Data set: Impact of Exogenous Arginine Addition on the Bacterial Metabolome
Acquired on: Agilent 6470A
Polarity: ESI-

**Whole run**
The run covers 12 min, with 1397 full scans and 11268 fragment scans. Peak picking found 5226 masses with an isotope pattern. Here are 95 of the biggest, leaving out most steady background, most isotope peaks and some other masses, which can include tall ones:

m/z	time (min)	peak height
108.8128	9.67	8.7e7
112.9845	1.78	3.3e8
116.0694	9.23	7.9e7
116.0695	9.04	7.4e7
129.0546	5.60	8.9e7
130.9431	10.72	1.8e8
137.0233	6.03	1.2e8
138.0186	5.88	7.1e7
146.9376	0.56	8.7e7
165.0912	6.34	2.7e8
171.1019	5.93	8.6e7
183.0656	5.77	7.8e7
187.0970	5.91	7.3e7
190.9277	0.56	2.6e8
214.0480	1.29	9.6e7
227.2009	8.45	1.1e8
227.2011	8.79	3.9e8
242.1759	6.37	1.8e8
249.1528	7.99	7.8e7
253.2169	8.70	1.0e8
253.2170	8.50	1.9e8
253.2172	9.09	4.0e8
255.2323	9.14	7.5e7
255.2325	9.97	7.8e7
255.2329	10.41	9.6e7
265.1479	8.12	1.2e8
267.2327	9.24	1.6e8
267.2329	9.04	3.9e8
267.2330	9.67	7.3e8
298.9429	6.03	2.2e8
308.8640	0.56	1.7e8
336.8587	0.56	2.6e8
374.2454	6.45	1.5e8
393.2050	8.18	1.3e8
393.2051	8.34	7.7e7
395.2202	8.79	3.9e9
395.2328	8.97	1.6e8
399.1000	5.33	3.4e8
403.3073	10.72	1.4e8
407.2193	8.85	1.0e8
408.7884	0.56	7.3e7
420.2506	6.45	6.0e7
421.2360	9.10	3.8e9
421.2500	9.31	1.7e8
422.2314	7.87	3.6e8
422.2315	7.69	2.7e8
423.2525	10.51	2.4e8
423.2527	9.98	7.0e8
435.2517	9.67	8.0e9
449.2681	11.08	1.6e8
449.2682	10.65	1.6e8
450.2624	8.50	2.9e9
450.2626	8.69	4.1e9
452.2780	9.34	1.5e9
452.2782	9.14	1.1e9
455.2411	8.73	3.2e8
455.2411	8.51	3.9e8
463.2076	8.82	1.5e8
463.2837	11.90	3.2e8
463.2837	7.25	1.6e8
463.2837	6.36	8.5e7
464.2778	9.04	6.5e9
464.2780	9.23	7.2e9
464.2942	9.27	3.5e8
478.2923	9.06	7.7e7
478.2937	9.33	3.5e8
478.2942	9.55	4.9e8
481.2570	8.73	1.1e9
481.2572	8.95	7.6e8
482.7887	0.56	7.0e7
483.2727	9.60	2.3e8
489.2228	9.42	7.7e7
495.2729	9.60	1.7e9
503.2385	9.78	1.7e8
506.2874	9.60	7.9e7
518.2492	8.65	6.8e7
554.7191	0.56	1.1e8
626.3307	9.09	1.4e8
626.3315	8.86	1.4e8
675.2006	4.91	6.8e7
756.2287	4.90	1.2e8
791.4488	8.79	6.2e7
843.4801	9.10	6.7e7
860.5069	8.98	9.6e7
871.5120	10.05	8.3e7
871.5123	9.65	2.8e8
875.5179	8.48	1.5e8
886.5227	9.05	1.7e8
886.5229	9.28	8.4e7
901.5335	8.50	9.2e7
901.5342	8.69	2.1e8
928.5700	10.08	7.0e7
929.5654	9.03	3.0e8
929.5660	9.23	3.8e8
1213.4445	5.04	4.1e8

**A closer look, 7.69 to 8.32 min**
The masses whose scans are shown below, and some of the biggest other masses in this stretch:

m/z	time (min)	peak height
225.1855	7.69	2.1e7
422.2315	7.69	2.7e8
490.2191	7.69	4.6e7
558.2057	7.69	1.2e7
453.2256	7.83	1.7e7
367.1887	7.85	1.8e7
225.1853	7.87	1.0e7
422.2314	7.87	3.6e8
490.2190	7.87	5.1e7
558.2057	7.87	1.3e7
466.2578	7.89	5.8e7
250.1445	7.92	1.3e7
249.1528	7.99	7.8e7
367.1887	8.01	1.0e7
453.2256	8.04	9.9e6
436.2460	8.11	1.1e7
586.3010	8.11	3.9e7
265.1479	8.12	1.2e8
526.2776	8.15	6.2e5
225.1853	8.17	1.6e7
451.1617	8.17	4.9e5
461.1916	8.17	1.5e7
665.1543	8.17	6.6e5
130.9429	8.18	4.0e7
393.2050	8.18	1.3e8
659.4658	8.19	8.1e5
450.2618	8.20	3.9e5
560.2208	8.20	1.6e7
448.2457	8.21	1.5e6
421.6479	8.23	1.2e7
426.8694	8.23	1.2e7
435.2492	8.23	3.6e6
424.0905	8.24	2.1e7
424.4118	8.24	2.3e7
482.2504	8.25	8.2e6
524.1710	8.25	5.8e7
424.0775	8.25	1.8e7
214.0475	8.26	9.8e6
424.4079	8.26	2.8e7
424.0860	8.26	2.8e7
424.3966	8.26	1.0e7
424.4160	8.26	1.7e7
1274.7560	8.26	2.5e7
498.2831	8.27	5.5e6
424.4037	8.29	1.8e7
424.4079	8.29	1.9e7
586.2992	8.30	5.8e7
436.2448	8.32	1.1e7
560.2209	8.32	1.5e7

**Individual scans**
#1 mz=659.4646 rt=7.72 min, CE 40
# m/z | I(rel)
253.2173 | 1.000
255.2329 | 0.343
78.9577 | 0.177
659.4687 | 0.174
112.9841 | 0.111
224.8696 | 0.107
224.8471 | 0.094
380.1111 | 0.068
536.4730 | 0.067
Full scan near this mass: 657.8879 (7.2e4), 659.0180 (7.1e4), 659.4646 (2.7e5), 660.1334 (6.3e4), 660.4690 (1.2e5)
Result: C36H68O8P-; most likely C36H69O8P as [M-H]-. No structure assigned. Confidence 0.96.
Structure candidates for C36H69O8P [M-H]-, most likely first:
  0.29 CCCCC=CCCCCCCCCCC(=O)OC(COC(=O)CCCCCCCCCCCCCCC)COP(=O)(O)OC
  0.71 none of these
Peak formulas, by exact mass:
  78.9577: O3P-
  253.2173: C16H29O2-
  255.2329: C16H31O2-
  659.4687: C36H68O8P- precursor

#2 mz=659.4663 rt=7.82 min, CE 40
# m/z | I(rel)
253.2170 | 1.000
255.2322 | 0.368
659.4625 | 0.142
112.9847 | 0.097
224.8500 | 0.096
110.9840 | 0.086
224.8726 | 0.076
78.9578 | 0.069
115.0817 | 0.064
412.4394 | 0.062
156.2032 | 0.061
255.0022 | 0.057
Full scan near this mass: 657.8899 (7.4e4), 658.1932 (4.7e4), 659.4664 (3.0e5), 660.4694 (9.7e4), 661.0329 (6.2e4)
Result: C36H68O8P-; most likely C36H69O8P as [M-H]-. No structure assigned. Confidence 0.96. Likely class: Glycerophospholipids.
Structure candidates for C36H69O8P [M-H]-, most likely first:
  0.29 CCCCC=CCCCCCCCCCC(=O)OC(COC(=O)CCCCCCCCCCCCCCC)COP(=O)(O)OC
  0.71 none of these
Peak formulas, by exact mass:
  78.9578: O3P-
  110.9840: CH4O4P-
  253.2170: C16H29O2-
  255.2322: C16H31O2-
  659.4625: C36H68O8P- precursor

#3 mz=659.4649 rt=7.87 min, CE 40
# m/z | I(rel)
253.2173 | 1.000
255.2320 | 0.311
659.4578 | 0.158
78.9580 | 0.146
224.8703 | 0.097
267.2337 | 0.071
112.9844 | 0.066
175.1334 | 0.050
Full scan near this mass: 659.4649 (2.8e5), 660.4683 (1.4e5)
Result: C36H68O8P-; most likely C36H69O8P as [M-H]-. No structure assigned. Confidence 0.97.
Structure candidates for C36H69O8P [M-H]-, most likely first:
  0.29 CCCCC=CCCCCCCCCCC(=O)OC(COC(=O)CCCCCCCCCCCCCCC)COP(=O)(O)OC
  0.71 none of these
Peak formulas, by exact mass:
  78.9580: O3P-
  175.1334: C9H19O3-
  253.2173: C16H29O2-
  255.2320: C16H31O2-
  267.2337: C17H31O2-
  659.4578: C36H68O8P- precursor

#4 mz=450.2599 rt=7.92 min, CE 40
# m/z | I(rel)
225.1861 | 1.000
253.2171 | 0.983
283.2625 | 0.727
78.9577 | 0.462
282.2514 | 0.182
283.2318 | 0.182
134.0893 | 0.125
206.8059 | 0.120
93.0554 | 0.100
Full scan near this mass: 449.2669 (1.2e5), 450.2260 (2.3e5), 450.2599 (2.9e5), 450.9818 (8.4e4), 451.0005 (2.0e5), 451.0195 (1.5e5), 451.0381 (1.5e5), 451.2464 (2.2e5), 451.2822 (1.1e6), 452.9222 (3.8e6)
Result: Probably LPE 16:1, C21H42NO7P, as [M-H]-. Confidence 0.71. The spectrum may be mixed.
Peak formulas, by exact mass:
  78.9577: O3P-
  93.0554: C3H9O3-
  225.1861: C14H25O2-
  253.2171: C16H29O2- loss of C5H12NO5P
  283.2625: C18H35O2- loss of C3H6NO5P

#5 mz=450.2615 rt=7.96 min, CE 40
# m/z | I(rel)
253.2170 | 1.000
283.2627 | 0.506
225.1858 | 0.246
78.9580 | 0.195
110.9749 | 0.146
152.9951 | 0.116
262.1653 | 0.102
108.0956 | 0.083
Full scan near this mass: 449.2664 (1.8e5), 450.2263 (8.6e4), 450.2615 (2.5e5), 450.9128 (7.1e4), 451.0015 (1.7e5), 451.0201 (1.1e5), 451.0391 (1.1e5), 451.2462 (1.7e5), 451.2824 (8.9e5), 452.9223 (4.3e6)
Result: Probably LPE 16:1, C21H42NO7P, as [M-H]-. Confidence 0.72. The spectrum may be mixed.
Peak formulas, by exact mass:
  78.9580: O3P-
  152.9951: C3H6O5P-
  225.1858: C14H25O2-
  253.2170: C16H29O2- loss of C5H12NO5P
  283.2627: C18H35O2- loss of C3H6NO5P

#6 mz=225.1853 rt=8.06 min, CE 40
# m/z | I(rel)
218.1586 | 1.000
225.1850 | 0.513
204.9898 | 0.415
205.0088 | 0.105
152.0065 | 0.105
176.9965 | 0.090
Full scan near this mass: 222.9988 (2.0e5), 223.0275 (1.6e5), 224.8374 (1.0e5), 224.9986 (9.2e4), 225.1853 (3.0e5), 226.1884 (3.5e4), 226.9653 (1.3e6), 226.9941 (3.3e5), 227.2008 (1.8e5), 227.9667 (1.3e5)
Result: Ion formula probably C14H25O2-. A better scan would help confirm this. Some main peaks are unassigned, so the spectrum may be mixed.

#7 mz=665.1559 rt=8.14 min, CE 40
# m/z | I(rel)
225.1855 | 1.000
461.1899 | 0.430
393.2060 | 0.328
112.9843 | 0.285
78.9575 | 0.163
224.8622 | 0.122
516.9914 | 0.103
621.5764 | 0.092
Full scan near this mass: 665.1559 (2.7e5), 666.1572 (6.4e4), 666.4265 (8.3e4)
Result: Formula C25H28FN8O11P ([M-H]-), rings plus double bonds: 16. No structure assigned.
Peak formulas, by exact mass:
  78.9575: O3P-
  393.2060: C23H26FN4O-

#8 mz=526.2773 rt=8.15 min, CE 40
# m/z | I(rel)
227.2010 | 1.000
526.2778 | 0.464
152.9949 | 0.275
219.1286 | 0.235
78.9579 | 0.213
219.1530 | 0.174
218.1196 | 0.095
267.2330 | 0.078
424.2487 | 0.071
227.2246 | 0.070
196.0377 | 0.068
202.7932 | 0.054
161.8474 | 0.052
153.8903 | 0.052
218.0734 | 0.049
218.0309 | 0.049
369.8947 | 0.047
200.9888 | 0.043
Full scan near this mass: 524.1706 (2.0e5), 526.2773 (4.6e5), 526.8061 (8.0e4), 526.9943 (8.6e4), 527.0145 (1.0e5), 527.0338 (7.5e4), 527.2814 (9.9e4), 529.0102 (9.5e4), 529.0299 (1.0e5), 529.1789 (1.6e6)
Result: Ion formula probably C23H45NO10P-. Confidence 0.69.
Peak formulas, by exact mass:
  78.9579: O3P-
  152.9949: C3H6O5P-
  196.0377: C5H11NO5P-
  218.0309: C7H8NO7-
  227.2010: C14H27O2-
  267.2330: C17H31O2-
  526.2778: C23H45NO10P- precursor

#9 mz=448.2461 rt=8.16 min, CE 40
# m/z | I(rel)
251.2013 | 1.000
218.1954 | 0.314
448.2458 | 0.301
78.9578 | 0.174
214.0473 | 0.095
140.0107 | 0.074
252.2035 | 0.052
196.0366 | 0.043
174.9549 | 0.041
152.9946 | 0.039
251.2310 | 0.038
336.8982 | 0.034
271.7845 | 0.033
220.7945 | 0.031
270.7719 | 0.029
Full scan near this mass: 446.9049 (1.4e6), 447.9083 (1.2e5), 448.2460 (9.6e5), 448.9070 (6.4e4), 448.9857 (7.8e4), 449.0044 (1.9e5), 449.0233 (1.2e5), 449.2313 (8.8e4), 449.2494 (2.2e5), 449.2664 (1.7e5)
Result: Fragments are those of a lysophosphatidylethanolamine. Mass fits LPE 16:2, C21H40NO7P, as [M-H]-.
Peak formulas, by exact mass:
  78.9578: O3P-
  140.0107: C2H7NO4P-
  196.0366: C5H11NO5P-
  214.0473: C5H13NO6P-
  251.2013: C16H27O2- loss of C5H12NO5P
  448.2458: C21H39NO7P- precursor

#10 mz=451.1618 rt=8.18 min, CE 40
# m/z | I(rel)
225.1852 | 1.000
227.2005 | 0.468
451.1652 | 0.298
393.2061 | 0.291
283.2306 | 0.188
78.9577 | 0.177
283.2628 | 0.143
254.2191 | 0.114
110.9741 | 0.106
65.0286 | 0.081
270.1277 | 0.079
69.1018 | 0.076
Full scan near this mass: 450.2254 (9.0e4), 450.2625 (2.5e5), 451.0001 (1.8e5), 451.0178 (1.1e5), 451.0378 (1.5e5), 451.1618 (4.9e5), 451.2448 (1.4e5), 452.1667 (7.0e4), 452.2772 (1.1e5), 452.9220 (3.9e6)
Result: Ranked ion formulas (unconfirmed): C21H28N2O7P-, score 0.09. The spectrum may be mixed.

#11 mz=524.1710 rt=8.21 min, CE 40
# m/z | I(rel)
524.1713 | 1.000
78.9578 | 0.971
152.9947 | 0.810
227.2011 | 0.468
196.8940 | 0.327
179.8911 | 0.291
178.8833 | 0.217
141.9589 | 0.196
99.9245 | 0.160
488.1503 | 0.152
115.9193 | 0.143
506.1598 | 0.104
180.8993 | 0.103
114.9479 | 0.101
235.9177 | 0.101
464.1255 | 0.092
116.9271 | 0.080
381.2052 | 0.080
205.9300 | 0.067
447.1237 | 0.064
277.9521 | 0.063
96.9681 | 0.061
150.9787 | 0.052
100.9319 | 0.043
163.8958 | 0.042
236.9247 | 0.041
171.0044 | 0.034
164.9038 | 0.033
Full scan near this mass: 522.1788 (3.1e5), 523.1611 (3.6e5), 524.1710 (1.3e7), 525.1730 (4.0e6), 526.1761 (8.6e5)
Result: Neutral losses: H2O to 506.1598, 2 H2O to 488.1503.

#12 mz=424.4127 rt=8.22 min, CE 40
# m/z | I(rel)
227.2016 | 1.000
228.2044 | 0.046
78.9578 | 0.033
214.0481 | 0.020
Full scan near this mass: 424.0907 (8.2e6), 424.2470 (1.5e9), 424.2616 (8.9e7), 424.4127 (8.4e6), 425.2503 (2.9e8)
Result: Ranked ion formulas (unconfirmed): C27H54NO2-, score 0.50. The spectrum may be mixed.

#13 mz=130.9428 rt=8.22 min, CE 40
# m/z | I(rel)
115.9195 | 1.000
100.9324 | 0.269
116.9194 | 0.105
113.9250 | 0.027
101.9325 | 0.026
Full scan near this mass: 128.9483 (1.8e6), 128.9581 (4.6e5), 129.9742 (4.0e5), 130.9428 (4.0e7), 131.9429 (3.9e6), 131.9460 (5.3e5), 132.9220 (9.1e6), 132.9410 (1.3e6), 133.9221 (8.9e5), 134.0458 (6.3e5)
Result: Likely inorganic or metal-containing ion. Confidence 0.80.

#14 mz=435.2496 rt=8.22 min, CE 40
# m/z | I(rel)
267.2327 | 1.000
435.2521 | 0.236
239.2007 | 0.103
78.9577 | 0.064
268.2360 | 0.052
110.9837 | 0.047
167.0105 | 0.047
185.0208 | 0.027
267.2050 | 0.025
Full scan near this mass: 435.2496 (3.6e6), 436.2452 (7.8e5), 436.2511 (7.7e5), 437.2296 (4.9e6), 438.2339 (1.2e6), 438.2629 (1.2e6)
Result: [M-H]- of LPA 18:1, C21H41O7P. Confidence 0.93.
Peak formulas, by exact mass:
  78.9577: O3P-
  110.9837: CH4O4P-
  167.0105: C4H8O5P-
  239.2007: C15H27O2- loss of C6H13O5P
  267.2327: C17H31O2- loss of C4H9O5P
  435.2521: C21H40O7P- precursor

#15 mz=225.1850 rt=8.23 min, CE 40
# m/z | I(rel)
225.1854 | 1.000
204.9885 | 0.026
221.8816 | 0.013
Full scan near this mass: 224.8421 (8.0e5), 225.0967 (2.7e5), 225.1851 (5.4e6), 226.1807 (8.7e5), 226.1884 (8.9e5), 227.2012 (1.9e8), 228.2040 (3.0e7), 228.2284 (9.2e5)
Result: Ion formula probably C14H25O2-. A better scan would help confirm this.

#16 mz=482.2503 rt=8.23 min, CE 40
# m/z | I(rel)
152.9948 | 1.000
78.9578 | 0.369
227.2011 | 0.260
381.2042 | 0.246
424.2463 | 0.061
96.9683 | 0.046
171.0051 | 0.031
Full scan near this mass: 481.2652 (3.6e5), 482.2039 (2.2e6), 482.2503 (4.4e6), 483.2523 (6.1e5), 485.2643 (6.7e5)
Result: Ion formula probably C21H41NO9P-. Confidence 0.79.
Peak formulas, by exact mass:
  78.9578: O3P-
  96.9683: H2O4P-
  152.9948: C3H6O5P-
  227.2011: C14H27O2-
  381.2042: C17H34O7P- loss of C4H7NO2
  424.2463: C19H39NO7P- loss of C2H2O2

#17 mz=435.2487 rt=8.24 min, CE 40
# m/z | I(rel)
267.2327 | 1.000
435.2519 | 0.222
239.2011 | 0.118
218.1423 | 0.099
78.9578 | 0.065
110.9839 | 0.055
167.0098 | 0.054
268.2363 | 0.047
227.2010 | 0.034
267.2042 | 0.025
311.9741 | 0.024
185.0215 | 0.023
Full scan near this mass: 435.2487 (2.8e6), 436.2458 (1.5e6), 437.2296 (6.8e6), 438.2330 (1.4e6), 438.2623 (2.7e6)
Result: [M-H]- of LPA 18:1, C21H41O7P. Confidence 0.93.
Peak formulas, by exact mass:
  78.9578: O3P-
  110.9839: CH4O4P-
  167.0098: C4H8O5P-
  239.2011: C15H27O2- loss of C6H13O5P
  267.2327: C17H31O2- loss of C4H9O5P
  435.2519: C21H40O7P- precursor

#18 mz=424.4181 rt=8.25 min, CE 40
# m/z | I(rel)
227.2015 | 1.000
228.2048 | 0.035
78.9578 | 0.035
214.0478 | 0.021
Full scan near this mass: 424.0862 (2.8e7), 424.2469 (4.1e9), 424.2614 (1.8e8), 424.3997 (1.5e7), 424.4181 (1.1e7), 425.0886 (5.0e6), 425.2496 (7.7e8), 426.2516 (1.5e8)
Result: Ranked ion formulas (unconfirmed): C27H54NO2-, score 0.46. The spectrum may be mixed.

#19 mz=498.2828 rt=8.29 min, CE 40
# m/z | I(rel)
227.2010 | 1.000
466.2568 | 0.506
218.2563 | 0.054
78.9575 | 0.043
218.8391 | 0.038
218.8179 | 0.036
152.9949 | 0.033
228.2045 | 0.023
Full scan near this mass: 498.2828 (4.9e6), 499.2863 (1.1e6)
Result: Ion formula probably C22H45NO9P-. This ion alone may not settle the call. Confidence 0.80.
Peak formulas, by exact mass:
  78.9575: O3P-
  227.2010: C14H27O2-
  466.2568: C21H41NO8P- loss of CH4O

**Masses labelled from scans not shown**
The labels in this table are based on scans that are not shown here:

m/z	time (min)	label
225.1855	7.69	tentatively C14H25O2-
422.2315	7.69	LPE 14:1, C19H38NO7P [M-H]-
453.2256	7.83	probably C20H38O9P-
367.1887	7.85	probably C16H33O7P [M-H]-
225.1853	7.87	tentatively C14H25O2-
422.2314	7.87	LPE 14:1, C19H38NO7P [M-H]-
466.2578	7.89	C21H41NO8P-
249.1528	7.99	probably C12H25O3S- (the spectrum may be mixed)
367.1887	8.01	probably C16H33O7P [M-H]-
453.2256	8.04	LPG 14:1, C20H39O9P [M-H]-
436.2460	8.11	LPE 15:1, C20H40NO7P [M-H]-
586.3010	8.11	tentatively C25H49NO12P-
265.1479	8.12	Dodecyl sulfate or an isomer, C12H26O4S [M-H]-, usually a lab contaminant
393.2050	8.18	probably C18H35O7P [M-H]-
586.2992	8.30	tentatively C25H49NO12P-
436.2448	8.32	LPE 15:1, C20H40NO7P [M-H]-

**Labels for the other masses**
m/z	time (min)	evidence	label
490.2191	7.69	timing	probably [M-H+HCOONa]- of the molecule that gives 422.2315 (LPE 14:1)
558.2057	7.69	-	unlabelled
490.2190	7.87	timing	probably [M-H+HCOONa]- of the molecule that gives 422.2314 (LPE 14:1)
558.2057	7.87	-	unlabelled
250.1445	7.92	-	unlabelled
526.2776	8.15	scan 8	tentatively C23H45NO10P-
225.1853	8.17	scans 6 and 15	tentatively C14H25O2- (the spectrum may be mixed)
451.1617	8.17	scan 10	unlabelled
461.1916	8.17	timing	probably [M-H+HCOONa]- of the molecule that gives 393.2050 (C18H35O7P)
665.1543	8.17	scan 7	probably C25H28FN8O11P [M-H]-
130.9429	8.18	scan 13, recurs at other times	probably an inorganic or metal-containing ion (perhaps background, or a peak's tail)
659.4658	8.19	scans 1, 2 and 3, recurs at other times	probably C36H69O8P [M-H]- (perhaps background, or a peak's tail)
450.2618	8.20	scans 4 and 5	likely LPE 16:1, C21H42NO7P [M-H]- (the spectrum may be mixed)
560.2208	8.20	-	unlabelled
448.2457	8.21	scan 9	LPE 16:2, C21H40NO7P [M-H]-
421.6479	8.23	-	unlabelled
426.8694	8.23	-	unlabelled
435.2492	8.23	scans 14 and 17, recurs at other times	LPA 18:1, C21H41O7P [M-H]- (perhaps background, or a peak's tail)
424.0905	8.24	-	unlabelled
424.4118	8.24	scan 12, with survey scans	probably an isotope peak of 424.0775
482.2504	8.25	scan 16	tentatively C21H41NO9P-
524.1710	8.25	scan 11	unlabelled
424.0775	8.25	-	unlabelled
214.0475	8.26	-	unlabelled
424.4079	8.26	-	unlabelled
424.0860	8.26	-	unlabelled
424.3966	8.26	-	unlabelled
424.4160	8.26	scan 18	unlabelled
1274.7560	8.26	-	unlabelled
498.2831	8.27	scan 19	tentatively C22H45NO9P-
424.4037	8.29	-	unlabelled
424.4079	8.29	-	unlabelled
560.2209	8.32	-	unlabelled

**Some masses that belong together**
- At 7.69 min, 2 masses probably come from one molecule, LPE 14:1 (C19H38NO7P): 422.2315 [M-H]- and 490.2191 [M-H+HCOONa]-.
- At 7.87 min, 2 masses probably come from one molecule, LPE 14:1 (C19H38NO7P): 422.2314 [M-H]- and 490.2190 [M-H+HCOONa]-.
- At 8.18 min, 2 masses probably come from one molecule, C18H35O7P: 393.2050 [M-H]- and 461.1916 [M-H+HCOONa]-.